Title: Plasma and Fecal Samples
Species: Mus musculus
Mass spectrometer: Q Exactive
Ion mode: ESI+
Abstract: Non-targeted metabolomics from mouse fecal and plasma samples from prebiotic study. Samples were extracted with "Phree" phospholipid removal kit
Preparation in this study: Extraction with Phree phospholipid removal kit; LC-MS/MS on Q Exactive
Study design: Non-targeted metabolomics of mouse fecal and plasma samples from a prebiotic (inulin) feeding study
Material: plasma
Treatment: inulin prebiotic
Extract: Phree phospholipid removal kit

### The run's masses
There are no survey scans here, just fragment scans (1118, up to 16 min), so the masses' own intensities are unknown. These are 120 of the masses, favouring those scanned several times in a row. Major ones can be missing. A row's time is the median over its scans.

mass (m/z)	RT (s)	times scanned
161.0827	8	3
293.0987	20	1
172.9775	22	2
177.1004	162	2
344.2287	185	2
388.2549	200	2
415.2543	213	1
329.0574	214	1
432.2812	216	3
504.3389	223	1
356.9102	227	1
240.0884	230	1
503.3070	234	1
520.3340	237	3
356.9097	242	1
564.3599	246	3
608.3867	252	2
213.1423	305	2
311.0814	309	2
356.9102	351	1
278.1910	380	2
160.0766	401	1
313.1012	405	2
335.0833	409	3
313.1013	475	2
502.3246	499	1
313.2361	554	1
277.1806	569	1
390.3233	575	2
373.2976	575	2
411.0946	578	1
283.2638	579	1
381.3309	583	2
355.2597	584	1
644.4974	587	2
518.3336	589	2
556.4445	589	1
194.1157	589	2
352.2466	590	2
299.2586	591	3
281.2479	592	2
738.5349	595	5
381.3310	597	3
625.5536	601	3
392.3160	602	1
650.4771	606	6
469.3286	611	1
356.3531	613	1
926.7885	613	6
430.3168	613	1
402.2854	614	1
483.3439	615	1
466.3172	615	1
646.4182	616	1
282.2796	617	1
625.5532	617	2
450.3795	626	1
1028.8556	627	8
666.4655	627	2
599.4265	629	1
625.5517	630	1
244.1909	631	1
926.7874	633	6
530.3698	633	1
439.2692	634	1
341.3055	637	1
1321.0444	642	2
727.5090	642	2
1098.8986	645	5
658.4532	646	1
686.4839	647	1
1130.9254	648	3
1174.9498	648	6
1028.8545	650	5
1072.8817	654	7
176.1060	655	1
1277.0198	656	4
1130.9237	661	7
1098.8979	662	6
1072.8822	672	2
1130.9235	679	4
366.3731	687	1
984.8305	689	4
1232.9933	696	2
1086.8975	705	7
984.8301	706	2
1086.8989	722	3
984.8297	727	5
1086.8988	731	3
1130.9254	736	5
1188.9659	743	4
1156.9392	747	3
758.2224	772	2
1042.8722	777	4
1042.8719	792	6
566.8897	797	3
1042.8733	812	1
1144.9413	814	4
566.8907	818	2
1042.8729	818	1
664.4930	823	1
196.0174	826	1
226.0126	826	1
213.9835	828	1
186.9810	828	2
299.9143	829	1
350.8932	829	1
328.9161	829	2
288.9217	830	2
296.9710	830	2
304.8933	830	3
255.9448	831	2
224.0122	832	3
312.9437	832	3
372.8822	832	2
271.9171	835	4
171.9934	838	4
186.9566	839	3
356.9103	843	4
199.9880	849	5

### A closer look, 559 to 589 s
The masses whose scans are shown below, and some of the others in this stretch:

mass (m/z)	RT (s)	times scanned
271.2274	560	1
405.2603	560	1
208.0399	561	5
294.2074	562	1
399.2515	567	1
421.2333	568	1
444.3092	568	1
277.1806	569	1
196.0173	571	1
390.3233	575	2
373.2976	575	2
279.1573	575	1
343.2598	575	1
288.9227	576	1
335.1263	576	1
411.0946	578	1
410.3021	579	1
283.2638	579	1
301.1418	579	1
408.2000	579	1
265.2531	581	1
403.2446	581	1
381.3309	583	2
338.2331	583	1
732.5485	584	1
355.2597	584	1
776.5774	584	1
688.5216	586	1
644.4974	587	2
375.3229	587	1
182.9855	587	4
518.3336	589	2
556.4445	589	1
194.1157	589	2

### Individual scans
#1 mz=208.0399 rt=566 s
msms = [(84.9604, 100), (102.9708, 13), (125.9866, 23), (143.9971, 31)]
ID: Probably not a sample metabolite as such: calcium adduct ion, CaC7H10N3O2+.

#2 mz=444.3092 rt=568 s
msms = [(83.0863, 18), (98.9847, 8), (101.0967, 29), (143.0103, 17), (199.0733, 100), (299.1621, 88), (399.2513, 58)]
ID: Ion C20H47NO7P+, likely [M+NH4]+ of C20H43O7P; structure open.
Candidates for C20H43O7P [M+NH4]+, with the chance of each:
- CCCCCCOCCOP(=O)(OCCOCCCC)OCCOCCCC (in silico) 0.10
- other 0.90
Fragment ions:
- 83.0863: C6H11+
- 98.9847: H4O4P+
- 101.0967: C6H13O+
- 143.0103: C2H8O5P+
- 199.0733: C6H16O5P+
- 299.1621: C12H28O6P+
- 399.2513: C18H40O7P+ loss of C2H7N

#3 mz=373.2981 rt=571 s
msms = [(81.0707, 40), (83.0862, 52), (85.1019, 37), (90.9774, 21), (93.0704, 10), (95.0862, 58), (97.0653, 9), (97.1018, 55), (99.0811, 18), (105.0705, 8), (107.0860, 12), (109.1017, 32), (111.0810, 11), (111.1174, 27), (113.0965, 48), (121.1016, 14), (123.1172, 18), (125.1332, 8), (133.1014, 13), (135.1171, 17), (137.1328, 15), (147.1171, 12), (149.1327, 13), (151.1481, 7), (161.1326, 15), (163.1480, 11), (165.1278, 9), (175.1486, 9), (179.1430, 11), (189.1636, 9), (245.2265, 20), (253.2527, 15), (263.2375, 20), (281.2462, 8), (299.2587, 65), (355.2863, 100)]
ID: Small ions: 165.1278 C11H17O+, 161.1326 C12H17+, 149.1327 C11H17+, 147.1171 C11H15+, 137.1328 C10H17+, 135.1171 C10H15+, 133.1014 C10H13+, 125.1332 C9H17+, 123.1172 C9H15+, 121.1016 C9H13+, 113.0965 C7H13O+, 111.1174 C8H15+, 111.0810 C7H11O+, 109.1017 C8H13+, 107.0860 C8H11+, 105.0705 C8H9+, 99.0811 C6H11O+, 97.1018 C7H13+, 97.0653 C6H9O+, 95.0862 C7H11+, 93.0704 C7H9+, 85.1019 C6H13+, 83.0862 C6H11+, 81.0707 C6H9+.

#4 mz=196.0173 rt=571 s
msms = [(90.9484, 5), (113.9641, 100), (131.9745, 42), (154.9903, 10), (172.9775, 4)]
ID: Reads as inorganic or metal-containing ion.

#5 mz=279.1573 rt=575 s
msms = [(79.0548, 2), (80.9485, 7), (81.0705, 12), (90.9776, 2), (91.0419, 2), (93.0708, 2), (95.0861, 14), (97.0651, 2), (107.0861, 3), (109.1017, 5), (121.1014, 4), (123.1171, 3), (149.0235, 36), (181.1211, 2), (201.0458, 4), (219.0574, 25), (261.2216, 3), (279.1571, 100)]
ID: Best ion formula, uncertain: C14H24NaO4+. A better scan would help confirm this.

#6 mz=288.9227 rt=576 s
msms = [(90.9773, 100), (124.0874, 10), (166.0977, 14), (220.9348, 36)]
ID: Reads as inorganic or metal-containing ion.

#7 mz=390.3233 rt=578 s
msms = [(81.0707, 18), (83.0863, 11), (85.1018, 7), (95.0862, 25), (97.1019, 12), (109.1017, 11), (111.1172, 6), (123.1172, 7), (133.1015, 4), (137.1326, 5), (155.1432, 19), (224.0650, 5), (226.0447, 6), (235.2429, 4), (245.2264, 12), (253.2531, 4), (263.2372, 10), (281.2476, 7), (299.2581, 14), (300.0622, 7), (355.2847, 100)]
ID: Probably MG 18:1;O, C21H40O5, as [M+NH4]+.
Fragment ions:
- 81.0707: C6H9+
- 83.0863: C6H11+
- 85.1018: C6H13+
- 95.0862: C7H11+
- 97.1019: C7H13+
- 109.1017: C8H13+
- 111.1172: C8H15+
- 123.1172: C9H15+
- 133.1015: C10H13+
- 137.1326: C10H17+
- 155.1432: C10H19O+
- 245.2264: C18H29+
- 253.2531: C17H33O+
- 263.2372: C18H31O+
- 355.2847: C21H39O4+ loss of H2O + NH3

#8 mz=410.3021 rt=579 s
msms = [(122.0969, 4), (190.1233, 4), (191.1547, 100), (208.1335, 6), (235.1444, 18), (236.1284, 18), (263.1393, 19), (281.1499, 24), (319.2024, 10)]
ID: Ion C22H40N3O4+, likely [M+NH4]+ of C22H36N2O4; structure open.
Fragment ions:
- 122.0969: C8H12N+
- 190.1233: C12H16NO+
- 191.1547: C12H19N2+
- 208.1335: C12H18NO2+
- 235.1444: C13H19N2O2+
- 236.1284: C13H18NO3+
- 281.1499: C14H21N2O4+

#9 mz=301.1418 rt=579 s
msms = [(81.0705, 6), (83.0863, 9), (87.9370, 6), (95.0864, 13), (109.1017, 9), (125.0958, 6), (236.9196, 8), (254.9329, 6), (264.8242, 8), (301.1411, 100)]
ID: Best ion formula, uncertain: C16H22NaO4+.
Fragment ions:
- 81.0705: C6H9+
- 83.0863: C6H11+
- 95.0864: C7H11+
- 109.1017: C8H13+
- 125.0958: C8H13O+
- 301.1411: C16H22NaO4+ (precursor)

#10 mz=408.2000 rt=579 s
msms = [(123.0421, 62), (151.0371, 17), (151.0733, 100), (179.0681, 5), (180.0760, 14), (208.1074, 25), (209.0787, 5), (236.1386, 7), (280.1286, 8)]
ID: Candidate ion formulas, none certain: C19H31NNaO7+ 0.22.

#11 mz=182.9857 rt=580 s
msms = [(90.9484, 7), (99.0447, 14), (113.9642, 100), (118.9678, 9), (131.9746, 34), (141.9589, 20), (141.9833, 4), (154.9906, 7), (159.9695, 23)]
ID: Reads as inorganic or metal-containing ion.

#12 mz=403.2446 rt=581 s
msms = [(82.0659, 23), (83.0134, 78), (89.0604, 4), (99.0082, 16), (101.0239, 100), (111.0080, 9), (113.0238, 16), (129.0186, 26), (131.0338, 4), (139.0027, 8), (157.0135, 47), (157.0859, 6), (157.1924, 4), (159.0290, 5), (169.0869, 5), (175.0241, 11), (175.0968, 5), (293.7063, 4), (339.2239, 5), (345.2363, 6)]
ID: Small ions: 169.0869 C9H13O3+, 129.0186 C5H5O4+, 113.0238 C5H5O3+, 111.0080 C5H3O3+, 101.0239 C4H5O3+, 99.0082 C4H3O3+, 83.0134 C4H3O2+, 82.0659 C5H8N+.

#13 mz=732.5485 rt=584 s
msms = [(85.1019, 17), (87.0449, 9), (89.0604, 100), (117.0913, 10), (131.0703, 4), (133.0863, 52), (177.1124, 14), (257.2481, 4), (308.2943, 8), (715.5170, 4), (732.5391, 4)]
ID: [M+NH4]+ of C36H74O13; a weak lead is CCCCCCCCCCCCOCCOCCOCCOCCOCCOCCOCCOCCOCCOCCOCCOCCO or something close to it. Likely class: Organooxygen compounds.
Fragment ions:
- 85.1019: C6H13+
- 87.0449: C4H7O2+
- 89.0604: C4H9O2+
- 117.0913: C6H13O2+
- 131.0703: C6H11O3+
- 133.0863: C6H13O3+
- 177.1124: C8H17O4+
- 257.2481: C16H33O2+

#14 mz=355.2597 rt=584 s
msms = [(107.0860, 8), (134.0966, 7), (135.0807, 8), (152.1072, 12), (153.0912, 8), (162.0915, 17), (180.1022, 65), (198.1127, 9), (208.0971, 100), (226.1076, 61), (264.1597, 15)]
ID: Ion C19H35N2O4+, likely [M+NH4]+ of C19H31NO4; structure open.
Fragment ions:
- 107.0860: C8H11+
- 134.0966: C9H12N+
- 135.0807: C9H11O+
- 152.1072: C9H14NO+
- 153.0912: C9H13O2+
- 162.0915: C10H12NO+
- 180.1022: C10H14NO2+
- 198.1127: C10H16NO3+
- 226.1076: C11H16NO4+

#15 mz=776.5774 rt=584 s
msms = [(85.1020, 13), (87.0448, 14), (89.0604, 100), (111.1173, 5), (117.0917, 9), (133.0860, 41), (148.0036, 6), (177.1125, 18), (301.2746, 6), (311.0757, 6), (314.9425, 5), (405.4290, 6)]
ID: Best ion formula, uncertain: C38H82NO14+. Likely class: Organooxygen compounds.
Candidates for C38H78O14 [M+NH4]+, with the chance of each:
- CCCCCCCCCCCCOCCOCCOCCOCCOCCOCCOCCOCCOCCOCCOCCOCCOCCO 0.42
- other 0.58
Fragment ions:
- 85.1020: C6H13+
- 87.0448: C4H7O2+
- 89.0604: C4H9O2+
- 111.1173: C8H15+
- 117.0917: C6H13O2+
- 133.0860: C6H13O3+
- 177.1125: C8H17O4+
- 301.2746: C18H37O3+

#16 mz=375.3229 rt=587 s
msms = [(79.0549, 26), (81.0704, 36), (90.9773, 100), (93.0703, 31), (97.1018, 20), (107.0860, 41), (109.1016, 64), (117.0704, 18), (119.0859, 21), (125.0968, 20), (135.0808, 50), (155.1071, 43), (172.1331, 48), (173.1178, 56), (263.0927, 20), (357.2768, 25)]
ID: Best ion formula, uncertain: C20H43N2O4+. Another ion of the same compound would help confirm this.
Fragment ions:
- 79.0549: C6H7+
- 81.0704: C6H9+
- 93.0703: C7H9+
- 97.1018: C7H13+
- 107.0860: C8H11+
- 109.1016: C8H13+
- 117.0704: C9H9+
- 119.0859: C9H11+
- 125.0968: C8H13O+
- 135.0808: C9H11O+
- 155.1071: C9H15O2+
- 172.1331: C9H18NO2+
- 173.1178: C9H17O3+

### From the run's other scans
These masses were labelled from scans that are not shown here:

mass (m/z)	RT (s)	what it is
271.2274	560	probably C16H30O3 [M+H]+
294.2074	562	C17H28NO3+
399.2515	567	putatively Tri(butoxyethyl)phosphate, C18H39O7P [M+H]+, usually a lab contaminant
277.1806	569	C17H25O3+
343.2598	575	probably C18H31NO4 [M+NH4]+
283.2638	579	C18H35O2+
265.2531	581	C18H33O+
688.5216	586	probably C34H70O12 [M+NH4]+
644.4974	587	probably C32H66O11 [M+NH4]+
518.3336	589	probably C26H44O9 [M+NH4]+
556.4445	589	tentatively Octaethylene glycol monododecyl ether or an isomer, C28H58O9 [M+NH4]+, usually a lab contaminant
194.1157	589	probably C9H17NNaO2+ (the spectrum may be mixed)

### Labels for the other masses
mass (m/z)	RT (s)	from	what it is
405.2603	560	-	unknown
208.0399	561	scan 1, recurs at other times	probably a calcium adduct ion (perhaps background, or a peak's tail)
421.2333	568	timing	probably [M+Na]+ of the molecule that gives 399.2515 (putatively Tri(butoxyethyl)phosphate), usually a lab contaminant
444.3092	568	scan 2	probably C20H43O7P [M+NH4]+
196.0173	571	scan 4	probably an inorganic or metal-containing ion
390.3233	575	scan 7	likely MG 18:1;O, C21H40O5 [M+NH4]+
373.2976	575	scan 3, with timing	probably [M+H]+ of the molecule that gives 390.3233 (likely MG 18:1;O)
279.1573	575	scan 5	tentatively C14H24NaO4+
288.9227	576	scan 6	probably an inorganic or metal-containing ion
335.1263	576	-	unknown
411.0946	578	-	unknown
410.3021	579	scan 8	probably C22H36N2O4 [M+NH4]+
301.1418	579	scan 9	tentatively C16H22NaO4+
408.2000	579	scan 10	unknown
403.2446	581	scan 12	unknown
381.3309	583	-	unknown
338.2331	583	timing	probably [M+H]+ of the molecule that gives 355.2597 (C19H31NO4)
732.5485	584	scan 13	tentatively CCCCCCCCCCCCOCCOCCOCCOCCOCCOCCOCCOCCOCCOCCOCCOCCO or an isomer, C36H74O13 [M+NH4]+, usually a lab contaminant
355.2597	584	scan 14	probably C19H31NO4 [M+NH4]+
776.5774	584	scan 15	tentatively C38H82NO14+
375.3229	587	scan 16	tentatively C20H43N2O4+
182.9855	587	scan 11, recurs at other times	probably an inorganic or metal-containing ion (perhaps background, or a peak's tail)

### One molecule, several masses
- At 567 s, 2 masses probably come from one molecule, putatively Tri(butoxyethyl)phosphate (C18H39O7P), usually a lab contaminant: 399.2515 [M+H]+ and 421.2333 [M+Na]+.
- At 575 s, 2 masses probably come from one molecule, likely MG 18:1;O (C21H40O5): 390.3233 [M+NH4]+ and 373.2976 [M+H]+.
- At 584 s, 2 masses probably come from one molecule, C19H31NO4: 355.2597 [M+NH4]+ and 338.2331 [M+H]+.